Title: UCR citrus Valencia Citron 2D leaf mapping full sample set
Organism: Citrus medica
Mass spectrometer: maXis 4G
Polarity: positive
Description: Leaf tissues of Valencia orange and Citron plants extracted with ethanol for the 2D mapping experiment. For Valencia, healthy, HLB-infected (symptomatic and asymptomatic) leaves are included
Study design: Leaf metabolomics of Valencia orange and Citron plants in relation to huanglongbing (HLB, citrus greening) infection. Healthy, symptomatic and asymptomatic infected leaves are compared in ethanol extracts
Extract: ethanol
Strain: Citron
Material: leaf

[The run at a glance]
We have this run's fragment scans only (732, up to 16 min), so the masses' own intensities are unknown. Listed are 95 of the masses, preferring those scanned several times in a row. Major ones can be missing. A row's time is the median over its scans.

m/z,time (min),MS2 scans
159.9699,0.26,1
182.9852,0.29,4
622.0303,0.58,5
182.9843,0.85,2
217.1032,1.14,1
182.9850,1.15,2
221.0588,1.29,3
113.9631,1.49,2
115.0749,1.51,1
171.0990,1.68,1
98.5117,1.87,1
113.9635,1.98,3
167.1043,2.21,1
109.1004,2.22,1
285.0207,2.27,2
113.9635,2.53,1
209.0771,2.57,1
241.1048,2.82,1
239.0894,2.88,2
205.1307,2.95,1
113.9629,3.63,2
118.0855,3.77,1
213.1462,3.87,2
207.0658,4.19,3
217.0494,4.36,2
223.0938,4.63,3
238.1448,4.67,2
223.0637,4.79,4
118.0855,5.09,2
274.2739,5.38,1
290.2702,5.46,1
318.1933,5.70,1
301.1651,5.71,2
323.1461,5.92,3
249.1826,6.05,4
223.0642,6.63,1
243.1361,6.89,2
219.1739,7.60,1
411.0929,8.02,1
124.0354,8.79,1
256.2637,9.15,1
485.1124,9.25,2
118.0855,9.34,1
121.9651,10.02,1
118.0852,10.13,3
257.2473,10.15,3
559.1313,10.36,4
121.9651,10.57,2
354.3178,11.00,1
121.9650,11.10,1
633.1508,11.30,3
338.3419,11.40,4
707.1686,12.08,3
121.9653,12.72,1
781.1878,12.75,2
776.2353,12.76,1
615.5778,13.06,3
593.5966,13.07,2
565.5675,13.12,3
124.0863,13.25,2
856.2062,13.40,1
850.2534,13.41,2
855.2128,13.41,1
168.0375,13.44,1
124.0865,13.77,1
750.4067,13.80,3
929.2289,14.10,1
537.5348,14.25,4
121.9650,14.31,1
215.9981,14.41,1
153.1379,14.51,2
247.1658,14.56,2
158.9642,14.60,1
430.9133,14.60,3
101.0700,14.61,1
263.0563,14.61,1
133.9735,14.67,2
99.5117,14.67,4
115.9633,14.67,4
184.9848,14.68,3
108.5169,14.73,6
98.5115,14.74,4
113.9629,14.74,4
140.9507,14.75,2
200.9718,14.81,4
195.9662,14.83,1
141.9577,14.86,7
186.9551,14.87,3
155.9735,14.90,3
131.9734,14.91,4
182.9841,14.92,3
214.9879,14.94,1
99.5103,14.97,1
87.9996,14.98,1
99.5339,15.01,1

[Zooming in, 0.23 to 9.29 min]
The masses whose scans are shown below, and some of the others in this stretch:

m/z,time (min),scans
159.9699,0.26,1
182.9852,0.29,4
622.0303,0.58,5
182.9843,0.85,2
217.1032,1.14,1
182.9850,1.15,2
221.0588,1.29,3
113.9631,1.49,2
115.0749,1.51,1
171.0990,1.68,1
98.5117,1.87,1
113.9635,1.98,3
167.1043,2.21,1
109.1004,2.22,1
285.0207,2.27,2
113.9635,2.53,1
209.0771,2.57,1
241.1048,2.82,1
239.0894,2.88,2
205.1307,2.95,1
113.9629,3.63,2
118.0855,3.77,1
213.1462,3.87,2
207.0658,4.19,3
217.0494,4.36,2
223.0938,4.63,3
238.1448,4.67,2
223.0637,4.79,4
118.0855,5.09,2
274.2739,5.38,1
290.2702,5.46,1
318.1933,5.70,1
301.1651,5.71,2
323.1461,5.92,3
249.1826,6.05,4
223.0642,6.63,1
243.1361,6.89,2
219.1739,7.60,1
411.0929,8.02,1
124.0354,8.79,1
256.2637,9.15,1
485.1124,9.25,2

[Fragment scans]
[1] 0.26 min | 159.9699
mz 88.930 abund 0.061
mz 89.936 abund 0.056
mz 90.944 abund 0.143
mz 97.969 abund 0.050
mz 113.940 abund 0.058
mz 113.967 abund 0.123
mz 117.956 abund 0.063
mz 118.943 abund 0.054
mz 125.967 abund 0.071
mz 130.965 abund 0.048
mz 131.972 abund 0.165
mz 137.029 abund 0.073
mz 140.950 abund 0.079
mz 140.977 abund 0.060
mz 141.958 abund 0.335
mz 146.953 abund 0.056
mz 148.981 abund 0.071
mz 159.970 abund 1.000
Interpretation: Best ion formula, uncertain: C4H2NO4S+. The call may need more than this one scan.

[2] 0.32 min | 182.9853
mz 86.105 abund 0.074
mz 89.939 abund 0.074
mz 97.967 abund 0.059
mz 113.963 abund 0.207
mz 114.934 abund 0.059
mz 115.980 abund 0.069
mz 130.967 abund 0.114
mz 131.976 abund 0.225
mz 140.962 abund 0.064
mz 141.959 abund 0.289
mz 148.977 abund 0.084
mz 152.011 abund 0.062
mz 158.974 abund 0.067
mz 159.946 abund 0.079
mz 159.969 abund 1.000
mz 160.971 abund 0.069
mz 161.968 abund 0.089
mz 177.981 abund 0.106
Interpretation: Likely inorganic or metal-containing ion. (p = 0.80)

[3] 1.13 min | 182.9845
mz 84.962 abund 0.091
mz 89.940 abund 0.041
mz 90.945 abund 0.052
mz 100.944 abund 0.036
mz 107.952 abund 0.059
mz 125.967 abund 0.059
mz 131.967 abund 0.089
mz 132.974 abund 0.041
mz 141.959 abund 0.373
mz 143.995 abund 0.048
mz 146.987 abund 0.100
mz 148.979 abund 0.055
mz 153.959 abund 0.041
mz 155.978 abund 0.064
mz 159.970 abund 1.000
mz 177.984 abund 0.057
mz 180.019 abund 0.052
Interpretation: Likely inorganic or metal-containing ion. (p = 0.80)

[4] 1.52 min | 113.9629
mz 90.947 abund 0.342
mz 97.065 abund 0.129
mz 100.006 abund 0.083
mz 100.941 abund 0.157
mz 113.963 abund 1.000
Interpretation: Likely inorganic or metal-containing ion. This scan alone may not settle the call. (p = 0.73)

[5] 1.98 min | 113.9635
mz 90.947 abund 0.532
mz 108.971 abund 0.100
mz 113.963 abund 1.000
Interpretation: Probably not a sample metabolite as such: iron adduct ion, FeC2H4NO+. This scan alone may not settle the call. (p = 0.94)

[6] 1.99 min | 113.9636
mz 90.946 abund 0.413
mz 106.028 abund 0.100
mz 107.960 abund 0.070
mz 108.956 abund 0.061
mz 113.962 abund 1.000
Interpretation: Probably not a sample metabolite as such: iron adduct ion, FeC2H4NO+. This scan alone may not settle the call. (p = 0.94)

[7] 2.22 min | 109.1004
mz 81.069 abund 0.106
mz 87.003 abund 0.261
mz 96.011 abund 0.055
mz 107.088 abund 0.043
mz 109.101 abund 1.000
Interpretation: Best ion formula, uncertain: C8H13+. This scan alone may not settle the call.

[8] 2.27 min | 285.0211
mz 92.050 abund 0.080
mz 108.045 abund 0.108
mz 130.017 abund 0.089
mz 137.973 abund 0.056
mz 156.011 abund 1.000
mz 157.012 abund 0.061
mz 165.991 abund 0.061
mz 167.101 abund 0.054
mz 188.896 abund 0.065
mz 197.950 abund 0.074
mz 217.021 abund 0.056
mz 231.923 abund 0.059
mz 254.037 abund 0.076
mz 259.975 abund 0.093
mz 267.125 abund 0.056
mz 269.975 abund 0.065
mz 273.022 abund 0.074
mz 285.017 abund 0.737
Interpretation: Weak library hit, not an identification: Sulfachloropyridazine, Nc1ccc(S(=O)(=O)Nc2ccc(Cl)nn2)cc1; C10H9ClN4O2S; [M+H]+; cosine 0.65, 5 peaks. Candidate ion formulas, none certain: C10H10ClN4O2S+, score 0.14.

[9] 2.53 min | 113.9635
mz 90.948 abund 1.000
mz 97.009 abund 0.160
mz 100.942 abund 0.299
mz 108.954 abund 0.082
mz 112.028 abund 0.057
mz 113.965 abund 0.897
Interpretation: Probably not a sample metabolite as such: iron adduct ion, FeC2H4NO+. (p = 0.96)

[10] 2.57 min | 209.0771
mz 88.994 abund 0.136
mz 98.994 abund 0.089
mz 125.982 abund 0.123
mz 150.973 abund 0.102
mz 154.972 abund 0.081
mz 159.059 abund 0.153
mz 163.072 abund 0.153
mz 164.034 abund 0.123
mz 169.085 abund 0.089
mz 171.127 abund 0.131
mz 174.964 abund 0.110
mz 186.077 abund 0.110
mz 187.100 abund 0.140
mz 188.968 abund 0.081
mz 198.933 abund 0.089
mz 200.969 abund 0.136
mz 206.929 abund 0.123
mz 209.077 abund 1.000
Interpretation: Ion formula C9H14NaO4+; adduct and structure open. Another ion of the same compound would help confirm this. Some main peaks are unassigned, so the spectrum may be mixed.

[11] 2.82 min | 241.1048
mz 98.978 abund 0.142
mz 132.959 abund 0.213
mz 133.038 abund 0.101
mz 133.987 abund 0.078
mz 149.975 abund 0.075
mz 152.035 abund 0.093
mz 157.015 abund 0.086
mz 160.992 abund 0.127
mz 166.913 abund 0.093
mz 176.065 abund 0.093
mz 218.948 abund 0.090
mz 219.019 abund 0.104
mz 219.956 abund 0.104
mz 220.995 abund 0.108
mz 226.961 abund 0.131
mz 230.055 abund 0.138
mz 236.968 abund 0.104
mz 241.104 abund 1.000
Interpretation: Ion formula C10H18NaO5+; adduct and structure open. Another ion of the same compound would help confirm this. Some main peaks are unassigned, so the spectrum may be mixed.

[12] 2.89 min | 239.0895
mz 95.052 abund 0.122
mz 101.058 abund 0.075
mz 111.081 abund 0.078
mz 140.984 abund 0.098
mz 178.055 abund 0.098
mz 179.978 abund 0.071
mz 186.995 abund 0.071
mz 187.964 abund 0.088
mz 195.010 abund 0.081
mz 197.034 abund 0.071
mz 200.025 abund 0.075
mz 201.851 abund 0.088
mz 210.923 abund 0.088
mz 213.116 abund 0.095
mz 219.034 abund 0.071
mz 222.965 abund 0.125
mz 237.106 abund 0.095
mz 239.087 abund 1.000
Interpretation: Ion formula C10H16NaO5+; adduct and structure open. Another ion of the same compound would help confirm this.

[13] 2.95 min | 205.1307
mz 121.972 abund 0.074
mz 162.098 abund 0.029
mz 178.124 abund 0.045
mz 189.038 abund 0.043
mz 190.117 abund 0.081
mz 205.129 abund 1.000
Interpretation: Ion formula C10H18N2NaO+; adduct and structure open. This scan alone may not settle the call.

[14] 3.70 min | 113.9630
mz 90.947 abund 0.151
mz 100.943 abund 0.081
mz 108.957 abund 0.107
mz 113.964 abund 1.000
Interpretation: Likely inorganic or metal-containing ion. This scan alone may not settle the call. (p = 0.76)

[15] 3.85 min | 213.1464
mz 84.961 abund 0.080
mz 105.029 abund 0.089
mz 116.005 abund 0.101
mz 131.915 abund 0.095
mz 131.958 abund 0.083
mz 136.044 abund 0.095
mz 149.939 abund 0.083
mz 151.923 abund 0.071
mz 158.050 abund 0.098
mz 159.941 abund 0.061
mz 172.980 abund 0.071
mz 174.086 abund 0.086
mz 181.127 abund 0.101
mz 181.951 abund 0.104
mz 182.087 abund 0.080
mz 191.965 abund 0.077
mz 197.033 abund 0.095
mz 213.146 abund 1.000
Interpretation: Best ion formula, uncertain: C12H21O3+. This scan alone may not settle the call.

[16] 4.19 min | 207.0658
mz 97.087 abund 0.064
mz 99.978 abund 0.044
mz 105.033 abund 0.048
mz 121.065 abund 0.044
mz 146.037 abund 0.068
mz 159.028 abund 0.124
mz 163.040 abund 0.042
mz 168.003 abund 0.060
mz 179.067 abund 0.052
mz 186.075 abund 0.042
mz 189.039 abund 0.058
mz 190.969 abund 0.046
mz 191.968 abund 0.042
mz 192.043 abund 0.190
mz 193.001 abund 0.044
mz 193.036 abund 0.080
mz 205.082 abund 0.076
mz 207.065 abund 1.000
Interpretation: Ion C11H11O4+, likely [M+H]+ of C11H10O4; structure open.

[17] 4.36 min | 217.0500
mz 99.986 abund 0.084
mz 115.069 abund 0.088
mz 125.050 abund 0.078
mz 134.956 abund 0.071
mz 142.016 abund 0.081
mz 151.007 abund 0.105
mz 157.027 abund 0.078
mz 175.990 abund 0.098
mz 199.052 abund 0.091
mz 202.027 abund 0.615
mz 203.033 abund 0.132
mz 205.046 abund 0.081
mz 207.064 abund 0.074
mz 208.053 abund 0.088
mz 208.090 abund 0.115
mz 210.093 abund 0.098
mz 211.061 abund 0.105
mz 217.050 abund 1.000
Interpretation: Best ion formula, uncertain: C12H9O4+.

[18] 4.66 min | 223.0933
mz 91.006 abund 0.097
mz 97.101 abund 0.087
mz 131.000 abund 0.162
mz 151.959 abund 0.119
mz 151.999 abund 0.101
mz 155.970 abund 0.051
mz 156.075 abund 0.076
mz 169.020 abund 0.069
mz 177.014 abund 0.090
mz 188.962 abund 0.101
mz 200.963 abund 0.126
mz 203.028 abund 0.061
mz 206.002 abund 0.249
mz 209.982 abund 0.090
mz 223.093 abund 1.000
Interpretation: Best ion formula, uncertain: C10H16NaO4+. Another ion of the same compound would help confirm this.

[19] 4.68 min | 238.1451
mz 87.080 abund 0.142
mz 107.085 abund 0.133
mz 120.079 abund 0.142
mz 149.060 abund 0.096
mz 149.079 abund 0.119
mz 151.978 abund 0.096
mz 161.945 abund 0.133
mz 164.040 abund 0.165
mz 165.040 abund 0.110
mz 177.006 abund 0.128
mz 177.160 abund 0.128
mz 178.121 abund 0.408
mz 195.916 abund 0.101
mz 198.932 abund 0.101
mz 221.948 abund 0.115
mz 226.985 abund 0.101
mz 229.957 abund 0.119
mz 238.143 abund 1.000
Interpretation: Ion formula C13H20NO3+; adduct and structure open. This scan alone may not settle the call.

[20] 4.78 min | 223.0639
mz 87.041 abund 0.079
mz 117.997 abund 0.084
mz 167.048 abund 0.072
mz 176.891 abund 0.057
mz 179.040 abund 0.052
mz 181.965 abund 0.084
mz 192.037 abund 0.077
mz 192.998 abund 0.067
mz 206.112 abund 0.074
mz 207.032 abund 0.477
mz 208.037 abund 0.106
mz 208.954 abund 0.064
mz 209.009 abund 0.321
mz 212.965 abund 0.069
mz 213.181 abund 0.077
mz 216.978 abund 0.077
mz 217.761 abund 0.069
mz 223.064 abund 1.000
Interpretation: Likely siloxane background ion. This scan alone may not settle the call. (p = 0.93)

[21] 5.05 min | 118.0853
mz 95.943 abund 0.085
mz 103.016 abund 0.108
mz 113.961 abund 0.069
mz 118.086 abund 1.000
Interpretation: Ion formula C5H12NO2+; adduct and structure open. This scan alone may not settle the call.

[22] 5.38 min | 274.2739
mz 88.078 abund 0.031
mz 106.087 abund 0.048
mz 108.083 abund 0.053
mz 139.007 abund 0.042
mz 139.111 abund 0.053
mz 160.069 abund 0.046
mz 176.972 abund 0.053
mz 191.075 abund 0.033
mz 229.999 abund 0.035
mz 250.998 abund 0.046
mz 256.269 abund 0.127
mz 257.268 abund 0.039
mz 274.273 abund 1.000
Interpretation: Best ion formula, uncertain: C16H36NO2+.

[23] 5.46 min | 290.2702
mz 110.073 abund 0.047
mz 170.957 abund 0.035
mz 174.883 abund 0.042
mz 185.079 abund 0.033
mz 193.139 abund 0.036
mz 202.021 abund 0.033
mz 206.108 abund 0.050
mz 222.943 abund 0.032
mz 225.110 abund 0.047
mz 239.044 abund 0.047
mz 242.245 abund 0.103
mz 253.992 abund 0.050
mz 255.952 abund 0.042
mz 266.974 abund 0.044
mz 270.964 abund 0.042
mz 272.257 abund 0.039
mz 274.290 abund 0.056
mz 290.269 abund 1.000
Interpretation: Best ion formula, uncertain: C16H36NO3+. This scan alone may not settle the call.

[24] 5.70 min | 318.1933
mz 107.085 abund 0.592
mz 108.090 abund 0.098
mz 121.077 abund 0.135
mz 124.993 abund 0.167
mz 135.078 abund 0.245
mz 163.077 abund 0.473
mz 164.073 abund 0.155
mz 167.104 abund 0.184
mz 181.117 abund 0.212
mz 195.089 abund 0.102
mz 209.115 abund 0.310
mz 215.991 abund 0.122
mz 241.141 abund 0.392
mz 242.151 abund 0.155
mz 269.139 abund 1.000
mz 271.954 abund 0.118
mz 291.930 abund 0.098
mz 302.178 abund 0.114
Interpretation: Ion C15H28NO6+, likely [M+NH4]+ of C15H24O6; structure open. This scan alone may not settle the call. (p = 0.91).
Fragment ions: 107.085 C8H11+; 209.115 C12H17O3+; 241.141 C13H21O4+ (C2H7NO2 lost); 269.139 C14H21O5+

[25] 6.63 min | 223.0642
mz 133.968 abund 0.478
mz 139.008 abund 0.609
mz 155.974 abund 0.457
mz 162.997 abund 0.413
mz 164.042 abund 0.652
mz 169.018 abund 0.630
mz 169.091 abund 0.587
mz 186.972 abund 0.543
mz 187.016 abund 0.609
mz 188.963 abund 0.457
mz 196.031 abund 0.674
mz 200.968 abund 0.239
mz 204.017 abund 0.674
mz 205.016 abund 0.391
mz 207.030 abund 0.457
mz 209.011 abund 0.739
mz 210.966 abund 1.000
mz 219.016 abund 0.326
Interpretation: Likely siloxane background ion. This scan alone may not settle the call. (p = 0.93)

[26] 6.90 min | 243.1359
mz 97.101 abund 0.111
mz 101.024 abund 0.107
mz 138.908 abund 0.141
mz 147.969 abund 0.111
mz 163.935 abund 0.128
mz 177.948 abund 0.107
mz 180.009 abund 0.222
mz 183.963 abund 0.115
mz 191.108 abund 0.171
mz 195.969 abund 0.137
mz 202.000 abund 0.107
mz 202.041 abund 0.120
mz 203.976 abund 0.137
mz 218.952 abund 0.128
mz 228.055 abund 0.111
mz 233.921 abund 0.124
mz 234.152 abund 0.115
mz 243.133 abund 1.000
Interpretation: Unknown.

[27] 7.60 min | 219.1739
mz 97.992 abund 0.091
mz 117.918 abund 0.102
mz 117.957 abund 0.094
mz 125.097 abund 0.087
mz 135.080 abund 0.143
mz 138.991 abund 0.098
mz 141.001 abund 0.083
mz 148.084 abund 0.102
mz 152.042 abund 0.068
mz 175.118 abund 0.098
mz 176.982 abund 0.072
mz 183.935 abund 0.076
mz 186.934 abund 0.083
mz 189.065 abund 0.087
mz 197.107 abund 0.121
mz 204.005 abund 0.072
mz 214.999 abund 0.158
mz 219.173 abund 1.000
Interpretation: Best ion formula, uncertain: C15H23O+. This scan alone may not settle the call.

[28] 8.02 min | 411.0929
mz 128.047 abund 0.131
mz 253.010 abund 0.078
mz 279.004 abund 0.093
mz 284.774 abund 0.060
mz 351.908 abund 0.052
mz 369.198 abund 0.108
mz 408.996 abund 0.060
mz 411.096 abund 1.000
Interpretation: Best ion formula, uncertain: C22H16N2NaO5+. This scan alone may not settle the call. (p = 0.69).
Fragment ions: 128.047 C7H7NNa+; 411.096 C22H16N2NaO5+ precursor

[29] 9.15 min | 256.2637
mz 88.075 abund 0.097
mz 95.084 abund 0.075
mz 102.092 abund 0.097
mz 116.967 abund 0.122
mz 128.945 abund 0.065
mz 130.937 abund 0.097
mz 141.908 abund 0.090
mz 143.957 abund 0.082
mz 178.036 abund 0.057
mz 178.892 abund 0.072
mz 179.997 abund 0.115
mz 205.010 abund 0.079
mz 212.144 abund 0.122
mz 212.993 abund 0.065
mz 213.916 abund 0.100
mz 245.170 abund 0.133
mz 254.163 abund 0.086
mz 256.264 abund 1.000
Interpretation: Best ion formula, uncertain: C16H34NO+. This scan alone may not settle the call.

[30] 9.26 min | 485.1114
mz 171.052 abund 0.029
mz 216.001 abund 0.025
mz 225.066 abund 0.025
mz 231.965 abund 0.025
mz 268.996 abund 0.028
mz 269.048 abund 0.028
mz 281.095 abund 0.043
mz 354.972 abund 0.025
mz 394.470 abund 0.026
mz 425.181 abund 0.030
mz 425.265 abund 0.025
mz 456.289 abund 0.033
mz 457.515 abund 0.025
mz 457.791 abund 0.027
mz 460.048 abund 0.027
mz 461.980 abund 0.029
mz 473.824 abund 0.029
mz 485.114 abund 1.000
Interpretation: Best ion formula, uncertain: C23H21F3N2NaO3S+. Another ion of the same compound would help confirm this.

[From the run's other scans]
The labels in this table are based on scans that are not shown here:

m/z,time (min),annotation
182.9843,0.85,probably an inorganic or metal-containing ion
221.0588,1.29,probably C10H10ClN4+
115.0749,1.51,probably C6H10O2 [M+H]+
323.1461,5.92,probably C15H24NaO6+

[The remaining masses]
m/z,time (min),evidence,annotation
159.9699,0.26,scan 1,tentatively C4H2NO4S+
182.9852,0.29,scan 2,probably an inorganic or metal-containing ion
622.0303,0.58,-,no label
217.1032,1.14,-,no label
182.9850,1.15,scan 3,probably an inorganic or metal-containing ion
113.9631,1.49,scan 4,probably an inorganic or metal-containing ion
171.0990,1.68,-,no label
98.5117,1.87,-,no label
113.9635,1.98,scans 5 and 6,probably an iron adduct ion
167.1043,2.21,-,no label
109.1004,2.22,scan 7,tentatively C8H13+
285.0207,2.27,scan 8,no label
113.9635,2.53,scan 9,probably an iron adduct ion
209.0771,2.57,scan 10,probably C9H14NaO4+ (the spectrum may be mixed)
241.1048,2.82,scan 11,probably C10H18NaO5+ (the spectrum may be mixed)
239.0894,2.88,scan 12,probably C10H16NaO5+
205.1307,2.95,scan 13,probably C10H18N2NaO+
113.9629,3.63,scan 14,probably an inorganic or metal-containing ion
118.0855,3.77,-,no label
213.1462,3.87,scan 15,tentatively C12H21O3+
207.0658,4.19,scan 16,probably C11H10O4 [M+H]+
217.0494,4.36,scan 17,tentatively C12H9O4+
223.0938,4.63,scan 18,tentatively C10H16NaO4+
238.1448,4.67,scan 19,probably C13H20NO3+
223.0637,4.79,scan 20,probably a siloxane background ion
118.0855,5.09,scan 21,probably C5H12NO2+
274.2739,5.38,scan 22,tentatively C16H36NO2+
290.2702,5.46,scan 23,tentatively C16H36NO3+
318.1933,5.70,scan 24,probably C15H24O6 [M+NH4]+
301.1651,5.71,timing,probably [M+H]+ of the molecule that gives 318.1933 (C15H24O6)
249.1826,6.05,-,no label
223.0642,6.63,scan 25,probably a siloxane background ion
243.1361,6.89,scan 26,no label
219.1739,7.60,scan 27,tentatively C15H23O+
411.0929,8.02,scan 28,tentatively C22H16N2NaO5+
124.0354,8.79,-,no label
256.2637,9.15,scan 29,tentatively C16H34NO+
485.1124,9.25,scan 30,tentatively C23H21F3N2NaO3S+

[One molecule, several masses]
- At 5.70 min, 2 masses probably come from one molecule, C15H24O6: 318.1933 [M+NH4]+ and 301.1651 [M+H]+.